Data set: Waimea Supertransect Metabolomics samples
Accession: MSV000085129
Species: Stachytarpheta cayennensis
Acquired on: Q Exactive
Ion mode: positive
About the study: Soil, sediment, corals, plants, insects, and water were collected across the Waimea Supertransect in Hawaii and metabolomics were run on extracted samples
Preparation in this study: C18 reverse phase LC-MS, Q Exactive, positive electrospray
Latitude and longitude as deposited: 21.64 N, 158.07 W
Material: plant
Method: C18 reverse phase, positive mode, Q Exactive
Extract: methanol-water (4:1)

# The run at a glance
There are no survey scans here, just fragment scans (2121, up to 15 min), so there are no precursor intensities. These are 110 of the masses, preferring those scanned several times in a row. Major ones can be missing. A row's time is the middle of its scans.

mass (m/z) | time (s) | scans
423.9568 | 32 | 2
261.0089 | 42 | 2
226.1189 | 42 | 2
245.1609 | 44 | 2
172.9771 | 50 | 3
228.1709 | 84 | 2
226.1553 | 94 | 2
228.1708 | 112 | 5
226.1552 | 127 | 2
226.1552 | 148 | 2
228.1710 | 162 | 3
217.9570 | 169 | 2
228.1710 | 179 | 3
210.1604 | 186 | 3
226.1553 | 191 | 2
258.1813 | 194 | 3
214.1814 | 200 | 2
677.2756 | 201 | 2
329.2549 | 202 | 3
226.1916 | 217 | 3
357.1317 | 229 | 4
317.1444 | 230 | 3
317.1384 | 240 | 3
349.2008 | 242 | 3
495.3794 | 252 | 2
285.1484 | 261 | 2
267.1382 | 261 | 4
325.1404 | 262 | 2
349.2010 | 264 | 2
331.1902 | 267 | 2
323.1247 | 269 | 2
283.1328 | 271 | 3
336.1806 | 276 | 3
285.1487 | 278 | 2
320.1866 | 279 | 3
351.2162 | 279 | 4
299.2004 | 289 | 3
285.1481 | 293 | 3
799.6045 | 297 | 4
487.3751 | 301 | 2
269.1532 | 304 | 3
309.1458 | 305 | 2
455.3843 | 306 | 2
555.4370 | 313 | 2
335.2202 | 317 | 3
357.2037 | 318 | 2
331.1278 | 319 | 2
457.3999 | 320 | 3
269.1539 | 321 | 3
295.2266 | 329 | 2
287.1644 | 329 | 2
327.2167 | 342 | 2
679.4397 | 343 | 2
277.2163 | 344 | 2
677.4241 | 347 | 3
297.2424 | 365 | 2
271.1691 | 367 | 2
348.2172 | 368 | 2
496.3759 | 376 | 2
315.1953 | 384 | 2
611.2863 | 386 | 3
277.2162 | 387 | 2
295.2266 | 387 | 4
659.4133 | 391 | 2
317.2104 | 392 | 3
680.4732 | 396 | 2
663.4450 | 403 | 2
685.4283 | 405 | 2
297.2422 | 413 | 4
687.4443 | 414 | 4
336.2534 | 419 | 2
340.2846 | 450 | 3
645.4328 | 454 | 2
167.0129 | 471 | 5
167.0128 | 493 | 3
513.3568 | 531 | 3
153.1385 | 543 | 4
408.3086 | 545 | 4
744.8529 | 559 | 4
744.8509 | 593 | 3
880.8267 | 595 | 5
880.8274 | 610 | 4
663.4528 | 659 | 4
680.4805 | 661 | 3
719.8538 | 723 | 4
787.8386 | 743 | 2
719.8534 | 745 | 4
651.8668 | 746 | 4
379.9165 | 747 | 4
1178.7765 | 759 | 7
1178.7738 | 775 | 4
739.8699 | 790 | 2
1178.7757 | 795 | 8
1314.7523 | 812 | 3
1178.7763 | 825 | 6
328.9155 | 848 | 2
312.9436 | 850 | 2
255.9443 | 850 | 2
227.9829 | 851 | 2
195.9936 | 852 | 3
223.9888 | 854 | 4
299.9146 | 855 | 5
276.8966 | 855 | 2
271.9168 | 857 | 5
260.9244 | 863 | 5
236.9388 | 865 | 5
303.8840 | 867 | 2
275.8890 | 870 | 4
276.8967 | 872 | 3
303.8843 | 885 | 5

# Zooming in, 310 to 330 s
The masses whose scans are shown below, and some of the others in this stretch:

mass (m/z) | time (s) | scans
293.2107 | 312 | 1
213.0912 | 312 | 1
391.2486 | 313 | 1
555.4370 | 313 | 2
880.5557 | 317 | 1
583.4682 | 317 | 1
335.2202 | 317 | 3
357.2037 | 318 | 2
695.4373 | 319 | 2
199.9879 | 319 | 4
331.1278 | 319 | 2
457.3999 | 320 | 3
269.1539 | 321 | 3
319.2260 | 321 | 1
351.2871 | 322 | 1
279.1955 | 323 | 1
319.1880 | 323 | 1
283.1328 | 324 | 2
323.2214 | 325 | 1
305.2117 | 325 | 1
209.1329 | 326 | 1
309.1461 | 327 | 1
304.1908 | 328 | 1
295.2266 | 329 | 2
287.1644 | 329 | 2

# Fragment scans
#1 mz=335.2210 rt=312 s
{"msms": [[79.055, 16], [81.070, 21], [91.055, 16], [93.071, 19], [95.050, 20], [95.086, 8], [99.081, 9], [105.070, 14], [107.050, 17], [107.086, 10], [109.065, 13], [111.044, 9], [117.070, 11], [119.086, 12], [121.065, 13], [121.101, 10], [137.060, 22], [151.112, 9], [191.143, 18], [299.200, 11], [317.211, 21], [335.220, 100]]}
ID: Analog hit: 8-[3-oxo-2-[(E)-pent-2-enyl]cyclopenten-1-yl]octanoic acid | CCC=CCC1=C(CCCCCCCC(=O)O)CCC1=O | [M+H]+ | delta +42.0106 | +C2H2O. (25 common, 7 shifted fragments) That gives C20H30O4 ([M+H]+). Treat the relationship as a lead only.
Annotated peaks:
- m/z 79.055 C6H7+
- m/z 81.070 C6H9+
- m/z 91.055 C7H7+
- m/z 93.071 C7H9+
- m/z 95.050 C6H7O+
- m/z 95.086 C7H11+
- m/z 105.070 C8H9+
- m/z 107.050 C7H7O+
- m/z 107.086 C8H11+
- m/z 109.065 C7H9O+
- m/z 117.070 C9H9+
- m/z 119.086 C9H11+
- m/z 121.065 C8H9O+
- m/z 121.101 C9H13+
- m/z 137.060 C8H9O2+
- m/z 151.112 C10H15O+
- m/z 191.143 C13H19O+
- m/z 299.200 C20H27O2+
- m/z 317.211 C20H29O3+
- m/z 335.220 C20H31O4+ precursor

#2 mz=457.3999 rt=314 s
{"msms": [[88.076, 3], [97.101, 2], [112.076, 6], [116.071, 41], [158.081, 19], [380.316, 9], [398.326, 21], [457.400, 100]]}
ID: The ion is C26H53N2O4+. (p = 0.99).
Annotated peaks:
- m/z 88.076 C4H10NO+
- m/z 97.101 C7H13+
- m/z 112.076 C6H10NO+
- m/z 116.071 C5H10NO2+
- m/z 158.081 C7H12NO3+
- m/z 380.316 C23H42NO3+
- m/z 398.326 C23H44NO4+
- m/z 457.400 C26H53N2O4+ precursor

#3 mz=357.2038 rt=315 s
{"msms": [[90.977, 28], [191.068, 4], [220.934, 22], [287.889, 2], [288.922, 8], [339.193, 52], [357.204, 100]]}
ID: Best ion formula, uncertain: C20H30NaO4+.

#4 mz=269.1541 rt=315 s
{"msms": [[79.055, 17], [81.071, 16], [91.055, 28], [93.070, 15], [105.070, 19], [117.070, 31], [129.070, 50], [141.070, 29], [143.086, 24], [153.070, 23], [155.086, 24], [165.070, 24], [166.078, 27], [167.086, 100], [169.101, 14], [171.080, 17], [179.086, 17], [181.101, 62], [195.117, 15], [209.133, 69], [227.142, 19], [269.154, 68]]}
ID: The ion is C18H21O2+. (p = 1.00).
Annotated peaks:
- m/z 79.055 C6H7+
- m/z 81.071 C6H9+
- m/z 91.055 C7H7+
- m/z 93.070 C7H9+
- m/z 105.070 C8H9+
- m/z 117.070 C9H9+
- m/z 129.070 C10H9+
- m/z 141.070 C11H9+
- m/z 143.086 C11H11+
- m/z 153.070 C12H9+
- m/z 155.086 C12H11+
- m/z 165.070 C13H9+
- m/z 166.078 C13H10+•
- m/z 167.086 C13H11+
- m/z 169.101 C13H13+
- m/z 171.080 C12H11O+
- m/z 179.086 C14H11+
- m/z 181.101 C14H13+
- m/z 195.117 C15H15+
- m/z 209.133 C16H17+
- m/z 269.154 C18H21O2+ precursor

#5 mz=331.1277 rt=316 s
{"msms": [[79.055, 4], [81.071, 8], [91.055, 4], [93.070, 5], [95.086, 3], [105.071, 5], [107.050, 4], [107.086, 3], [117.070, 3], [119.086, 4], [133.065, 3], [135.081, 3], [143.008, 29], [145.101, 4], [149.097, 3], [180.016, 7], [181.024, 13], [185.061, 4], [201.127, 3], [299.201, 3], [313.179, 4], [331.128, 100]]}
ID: Low-mass fragments fit 149.097 C10H13O+, 145.101 C11H13+, 119.086 C9H11+, 117.070 C9H9+, 107.086 C8H11+, 107.050 C7H7O+, 105.071 C8H9+, 95.086 C7H11+, 93.070 C7H9+, 91.055 C7H7+, 81.071 C6H9+, 79.055 C6H7+. Possible markers: 91.055 (benzyl or tropylium).

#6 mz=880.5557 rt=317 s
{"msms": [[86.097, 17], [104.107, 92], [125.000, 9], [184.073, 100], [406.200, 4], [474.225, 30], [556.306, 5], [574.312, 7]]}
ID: Low-mass fragments fit 104.107 C5H14NO+, 86.097 C5H12N+. Possible markers: 104.107 (choline).

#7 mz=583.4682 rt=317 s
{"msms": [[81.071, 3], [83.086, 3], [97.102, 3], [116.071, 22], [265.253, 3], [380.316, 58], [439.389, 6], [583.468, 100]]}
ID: Ranked ion formulas (unconfirmed): C33H63N2O6+, score 0.62. Assuming C33H63N2O6+: fragment formulas: 439.389 C26H51N2O3+, 380.316 C23H42NO3+, 265.253 C18H33O+, 116.071 C5H10NO2+, 97.102 C7H13+, 83.086 C6H11+, 81.071 C6H9+.

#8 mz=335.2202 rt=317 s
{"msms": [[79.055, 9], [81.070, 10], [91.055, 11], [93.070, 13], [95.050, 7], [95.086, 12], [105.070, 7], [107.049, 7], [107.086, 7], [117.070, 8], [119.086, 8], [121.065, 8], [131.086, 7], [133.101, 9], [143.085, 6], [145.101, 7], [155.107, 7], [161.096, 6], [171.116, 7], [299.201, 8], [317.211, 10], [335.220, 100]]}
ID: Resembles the [M+H]+ spectrum of 8-[3-oxo-2-[(E)-pent-2-enyl]cyclopenten-1-yl]octanoic acid (CCC=CCC1=C(CCCCCCCC(=O)O)CCC1=O, m/z 293.2111); the precursor differs by +C2H2O. (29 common, 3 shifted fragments) Ion C20H31O4+, neutral C20H30O4. Treat the relationship as a lead only.
Annotated peaks:
- m/z 79.055 C6H7+
- m/z 81.070 C6H9+
- m/z 91.055 C7H7+
- m/z 93.070 C7H9+
- m/z 95.050 C6H7O+
- m/z 95.086 C7H11+
- m/z 105.070 C8H9+
- m/z 107.049 C7H7O+
- m/z 107.086 C8H11+
- m/z 117.070 C9H9+
- m/z 119.086 C9H11+
- m/z 121.065 C8H9O+
- m/z 131.086 C10H11+
- m/z 133.101 C10H13+
- m/z 143.085 C11H11+
- m/z 145.101 C11H13+
- m/z 161.096 C11H13O+
- m/z 299.201 C20H27O2+
- m/z 317.211 C20H29O3+
- m/z 335.220 C20H31O4+ precursor

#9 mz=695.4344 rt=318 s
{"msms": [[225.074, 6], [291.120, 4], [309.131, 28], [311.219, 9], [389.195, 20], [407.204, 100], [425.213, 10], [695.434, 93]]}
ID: [M+K]+ of C33H68O12; a weak lead is PPG (11), CC(O)COC(C)COC(C)COC(C)COC(C)COC(C)COC(C)COC(C)COC(C)COC(C)COC(C)CO or something close to it. This ion alone may not settle the call. (p = 0.50).
Annotated peaks:
- m/z 291.120 C11H24KO6+
- m/z 389.195 C17H34KO7+
- m/z 407.204 C17H36KO8+
- m/z 695.434 C33H68KO12+ precursor

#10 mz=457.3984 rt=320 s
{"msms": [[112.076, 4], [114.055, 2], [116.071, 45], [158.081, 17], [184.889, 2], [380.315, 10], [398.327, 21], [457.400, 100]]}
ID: The ion is C26H53N2O4+. (p = 0.99).
Annotated peaks:
- m/z 112.076 C6H10NO+
- m/z 114.055 C5H8NO2+
- m/z 116.071 C5H10NO2+
- m/z 158.081 C7H12NO3+
- m/z 398.327 C23H44NO4+
- m/z 457.400 C26H53N2O4+ precursor

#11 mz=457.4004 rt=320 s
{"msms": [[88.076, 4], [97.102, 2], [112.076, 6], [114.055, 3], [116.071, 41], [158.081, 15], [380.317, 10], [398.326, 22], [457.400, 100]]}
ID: The ion is C26H53N2O4+. (p = 0.99).
Annotated peaks:
- m/z 88.076 C4H10NO+
- m/z 97.102 C7H13+
- m/z 112.076 C6H10NO+
- m/z 114.055 C5H8NO2+
- m/z 116.071 C5H10NO2+
- m/z 158.081 C7H12NO3+
- m/z 380.317 C23H42NO3+
- m/z 398.326 C23H44NO4+
- m/z 457.400 C26H53N2O4+ precursor

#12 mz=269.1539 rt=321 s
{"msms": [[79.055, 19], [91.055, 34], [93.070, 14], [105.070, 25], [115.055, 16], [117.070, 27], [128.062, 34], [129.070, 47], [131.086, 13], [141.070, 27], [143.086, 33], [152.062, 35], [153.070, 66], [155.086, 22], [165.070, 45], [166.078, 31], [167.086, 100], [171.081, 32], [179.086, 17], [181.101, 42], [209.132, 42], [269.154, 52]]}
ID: Best ion formula, uncertain: C18H21O2+. (p = 0.79).
Annotated peaks:
- m/z 79.055 C6H7+
- m/z 91.055 C7H7+
- m/z 93.070 C7H9+
- m/z 105.070 C8H9+
- m/z 115.055 C9H7+
- m/z 117.070 C9H9+
- m/z 128.062 C10H8+•
- m/z 129.070 C10H9+
- m/z 131.086 C10H11+
- m/z 141.070 C11H9+
- m/z 143.086 C11H11+
- m/z 152.062 C12H8+•
- m/z 153.070 C12H9+
- m/z 155.086 C12H11+
- m/z 165.070 C13H9+
- m/z 166.078 C13H10+•
- m/z 167.086 C13H11+
- m/z 171.081 C12H11O+
- m/z 179.086 C14H11+
- m/z 181.101 C14H13+
- m/z 209.132 C16H17+
- m/z 269.154 C18H21O2+ precursor

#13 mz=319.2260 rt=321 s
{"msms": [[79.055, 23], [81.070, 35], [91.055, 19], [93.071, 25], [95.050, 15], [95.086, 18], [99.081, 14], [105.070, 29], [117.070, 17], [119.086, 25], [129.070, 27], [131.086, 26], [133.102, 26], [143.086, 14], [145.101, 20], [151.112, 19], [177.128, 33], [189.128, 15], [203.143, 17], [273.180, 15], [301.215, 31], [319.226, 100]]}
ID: The ion is C20H31O3+. (p = 1.00).
Annotated peaks:
- m/z 79.055 C6H7+
- m/z 81.070 C6H9+
- m/z 91.055 C7H7+
- m/z 93.071 C7H9+
- m/z 95.050 C6H7O+
- m/z 95.086 C7H11+
- m/z 99.081 C6H11O+
- m/z 105.070 C8H9+
- m/z 117.070 C9H9+
- m/z 119.086 C9H11+
- m/z 129.070 C10H9+
- m/z 131.086 C10H11+
- m/z 133.102 C10H13+
- m/z 143.086 C11H11+
- m/z 145.101 C11H13+
- m/z 151.112 C10H15O+
- m/z 177.128 C12H17O+
- m/z 189.128 C13H17O+
- m/z 203.143 C14H19O+
- m/z 319.226 C20H31O3+ precursor

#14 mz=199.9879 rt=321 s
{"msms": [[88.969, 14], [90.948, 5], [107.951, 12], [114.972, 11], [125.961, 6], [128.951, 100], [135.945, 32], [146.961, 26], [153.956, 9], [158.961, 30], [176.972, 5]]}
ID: Reads as inorganic or metal-containing ion. (p = 0.80)

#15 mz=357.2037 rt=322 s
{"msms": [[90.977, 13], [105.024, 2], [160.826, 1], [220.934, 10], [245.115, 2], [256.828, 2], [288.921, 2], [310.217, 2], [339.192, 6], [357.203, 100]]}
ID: Best ion formula, uncertain: C20H30NaO4+.

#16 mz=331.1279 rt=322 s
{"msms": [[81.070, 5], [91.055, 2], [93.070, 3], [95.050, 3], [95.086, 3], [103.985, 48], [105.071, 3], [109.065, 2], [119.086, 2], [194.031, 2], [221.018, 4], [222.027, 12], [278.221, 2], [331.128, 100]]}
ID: Low-mass fragments fit 105.071 C8H9+, 95.086 C7H11+, 93.070 C7H9+, 91.055 C7H7+, 81.070 C6H9+.

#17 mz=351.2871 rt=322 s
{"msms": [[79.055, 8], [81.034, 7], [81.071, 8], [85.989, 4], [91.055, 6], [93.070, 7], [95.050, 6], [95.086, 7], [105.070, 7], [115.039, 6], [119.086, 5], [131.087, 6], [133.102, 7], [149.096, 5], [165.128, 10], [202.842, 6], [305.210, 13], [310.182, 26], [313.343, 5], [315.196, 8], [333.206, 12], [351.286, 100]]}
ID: Low-mass fragments fit 133.102 C10H13+, 119.086 C9H11+, 115.039 C5H7O3+, 105.070 C8H9+, 95.086 C7H11+, 95.050 C6H7O+, 93.070 C7H9+, 91.055 C7H7+, 81.071 C6H9+, 81.034 C5H5O+, 79.055 C6H7+. Possible markers: 91.055 (benzyl or tropylium).

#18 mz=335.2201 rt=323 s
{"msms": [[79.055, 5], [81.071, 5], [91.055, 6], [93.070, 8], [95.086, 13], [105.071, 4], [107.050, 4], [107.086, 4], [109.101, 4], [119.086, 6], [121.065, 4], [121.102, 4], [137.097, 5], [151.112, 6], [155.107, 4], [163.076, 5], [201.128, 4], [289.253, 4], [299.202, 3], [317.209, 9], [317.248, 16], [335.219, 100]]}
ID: Low-mass fragments fit 155.107 C9H15O2+, 151.112 C10H15O+, 137.097 C9H13O+, 121.102 C9H13+, 121.065 C8H9O+, 119.086 C9H11+, 109.101 C8H13+, 107.086 C8H11+, 107.050 C7H7O+, 105.071 C8H9+, 95.086 C7H11+, 93.070 C7H9+, 91.055 C7H7+, 81.071 C6H9+, 79.055 C6H7+. Possible markers: 91.055 (benzyl or tropylium).

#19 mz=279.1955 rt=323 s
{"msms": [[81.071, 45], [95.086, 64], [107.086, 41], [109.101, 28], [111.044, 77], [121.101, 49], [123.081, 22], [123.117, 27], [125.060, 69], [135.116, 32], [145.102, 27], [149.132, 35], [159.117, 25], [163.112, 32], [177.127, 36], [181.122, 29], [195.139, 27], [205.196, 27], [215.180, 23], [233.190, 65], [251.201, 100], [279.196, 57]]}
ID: The ion is C17H27O3+. (p = 0.96).
Annotated peaks:
- m/z 81.071 C6H9+
- m/z 95.086 C7H11+
- m/z 107.086 C8H11+
- m/z 109.101 C8H13+
- m/z 111.044 C6H7O2+
- m/z 121.101 C9H13+
- m/z 123.081 C8H11O+
- m/z 123.117 C9H15+
- m/z 125.060 C7H9O2+
- m/z 135.116 C10H15+
- m/z 145.102 C11H13+
- m/z 149.132 C11H17+
- m/z 159.117 C12H15+
- m/z 163.112 C11H15O+
- m/z 177.127 C12H17O+
- m/z 195.139 C12H19O2+
- m/z 205.196 C15H25+
- m/z 215.180 C16H23+
- m/z 233.190 C16H25O+
- m/z 251.201 C16H27O2+
- m/z 279.196 C17H27O3+ precursor

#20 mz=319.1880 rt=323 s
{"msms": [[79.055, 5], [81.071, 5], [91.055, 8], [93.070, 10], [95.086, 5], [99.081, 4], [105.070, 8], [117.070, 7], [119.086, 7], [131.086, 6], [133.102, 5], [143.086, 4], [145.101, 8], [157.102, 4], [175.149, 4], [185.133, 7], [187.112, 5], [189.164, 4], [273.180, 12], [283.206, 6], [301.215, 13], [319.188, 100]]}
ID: Best ion formula, uncertain: C17H28NaO4+. (p = 0.53).
Annotated peaks:
- m/z 79.055 C6H7+
- m/z 81.071 C6H9+
- m/z 91.055 C7H7+
- m/z 93.070 C7H9+
- m/z 95.086 C7H11+
- m/z 99.081 C6H11O+
- m/z 105.070 C8H9+
- m/z 117.070 C9H9+
- m/z 119.086 C9H11+
- m/z 131.086 C10H11+
- m/z 133.102 C10H13+
- m/z 143.086 C11H11+
- m/z 145.101 C11H13+
- m/z 157.102 C12H13+
- m/z 175.149 C13H19+
- m/z 185.133 C14H17+
- m/z 189.164 C14H21+
- m/z 319.188 C17H28NaO4+ precursor

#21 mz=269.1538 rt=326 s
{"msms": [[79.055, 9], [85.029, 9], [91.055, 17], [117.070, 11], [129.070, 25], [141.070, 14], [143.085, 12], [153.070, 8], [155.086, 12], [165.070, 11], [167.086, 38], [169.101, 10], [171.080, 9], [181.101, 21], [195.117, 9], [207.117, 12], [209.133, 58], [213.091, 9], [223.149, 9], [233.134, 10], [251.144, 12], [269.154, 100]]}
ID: The ion is C18H21O2+. (p = 1.00).
Annotated peaks:
- m/z 79.055 C6H7+
- m/z 85.029 C4H5O2+
- m/z 91.055 C7H7+
- m/z 117.070 C9H9+
- m/z 129.070 C10H9+
- m/z 141.070 C11H9+
- m/z 143.085 C11H11+
- m/z 153.070 C12H9+
- m/z 155.086 C12H11+
- m/z 165.070 C13H9+
- m/z 167.086 C13H11+
- m/z 169.101 C13H13+
- m/z 171.080 C12H11O+
- m/z 181.101 C14H13+
- m/z 195.117 C15H15+
- m/z 207.117 C16H15+
- m/z 209.133 C16H17+
- m/z 213.091 C14H13O2+
- m/z 223.149 C17H19+
- m/z 233.134 C18H17+
- m/z 251.144 C18H19O+
- m/z 269.154 C18H21O2+ precursor

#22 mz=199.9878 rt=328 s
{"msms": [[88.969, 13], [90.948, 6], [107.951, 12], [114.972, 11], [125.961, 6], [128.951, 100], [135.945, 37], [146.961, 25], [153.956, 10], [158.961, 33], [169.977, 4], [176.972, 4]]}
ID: Reads as inorganic or metal-containing ion. (p = 0.80)

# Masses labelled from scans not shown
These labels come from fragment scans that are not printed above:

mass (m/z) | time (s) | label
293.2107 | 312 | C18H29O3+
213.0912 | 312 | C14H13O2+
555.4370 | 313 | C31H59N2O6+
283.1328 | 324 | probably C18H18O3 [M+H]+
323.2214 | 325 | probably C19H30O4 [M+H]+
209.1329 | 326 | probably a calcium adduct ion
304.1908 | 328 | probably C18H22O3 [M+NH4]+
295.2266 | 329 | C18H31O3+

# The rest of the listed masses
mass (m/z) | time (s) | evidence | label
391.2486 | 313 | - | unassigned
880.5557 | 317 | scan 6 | unassigned
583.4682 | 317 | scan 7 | unassigned
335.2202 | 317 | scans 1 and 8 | probably C20H30O4 [M+H]+
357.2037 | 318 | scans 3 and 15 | tentatively C20H30NaO4+
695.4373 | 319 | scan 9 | tentatively PPG (11) or an isomer, C33H68O12 [M+K]+, usually a lab contaminant
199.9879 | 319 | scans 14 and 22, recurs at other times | probably an inorganic or metal-containing ion (perhaps background, or a peak's tail)
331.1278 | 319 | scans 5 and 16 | unassigned
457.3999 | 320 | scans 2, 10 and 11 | C26H53N2O4+
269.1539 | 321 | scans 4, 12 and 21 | C18H21O2+
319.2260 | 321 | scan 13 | C20H31O3+
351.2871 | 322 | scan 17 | unassigned
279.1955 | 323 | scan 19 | C17H27O3+
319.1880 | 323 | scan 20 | tentatively C17H28NaO4+
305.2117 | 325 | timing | probably [M+H-H2O]+ of the molecule that gives 323.2214 (C19H30O4)
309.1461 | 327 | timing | probably [M+Na]+ of the molecule that gives 304.1908 (C18H22O3)
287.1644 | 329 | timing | probably [M+H]+ of the molecule that gives 304.1908 (C18H22O3)

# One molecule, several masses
- At 325 s, 2 masses probably come from one molecule, C19H30O4: 323.2214 [M+H]+ and 305.2117 [M+H-H2O]+.
- At 328 s, 3 masses probably come from one molecule, C18H22O3: 304.1908 [M+NH4]+, 287.1644 [M+H]+ and 309.1461 [M+Na]+.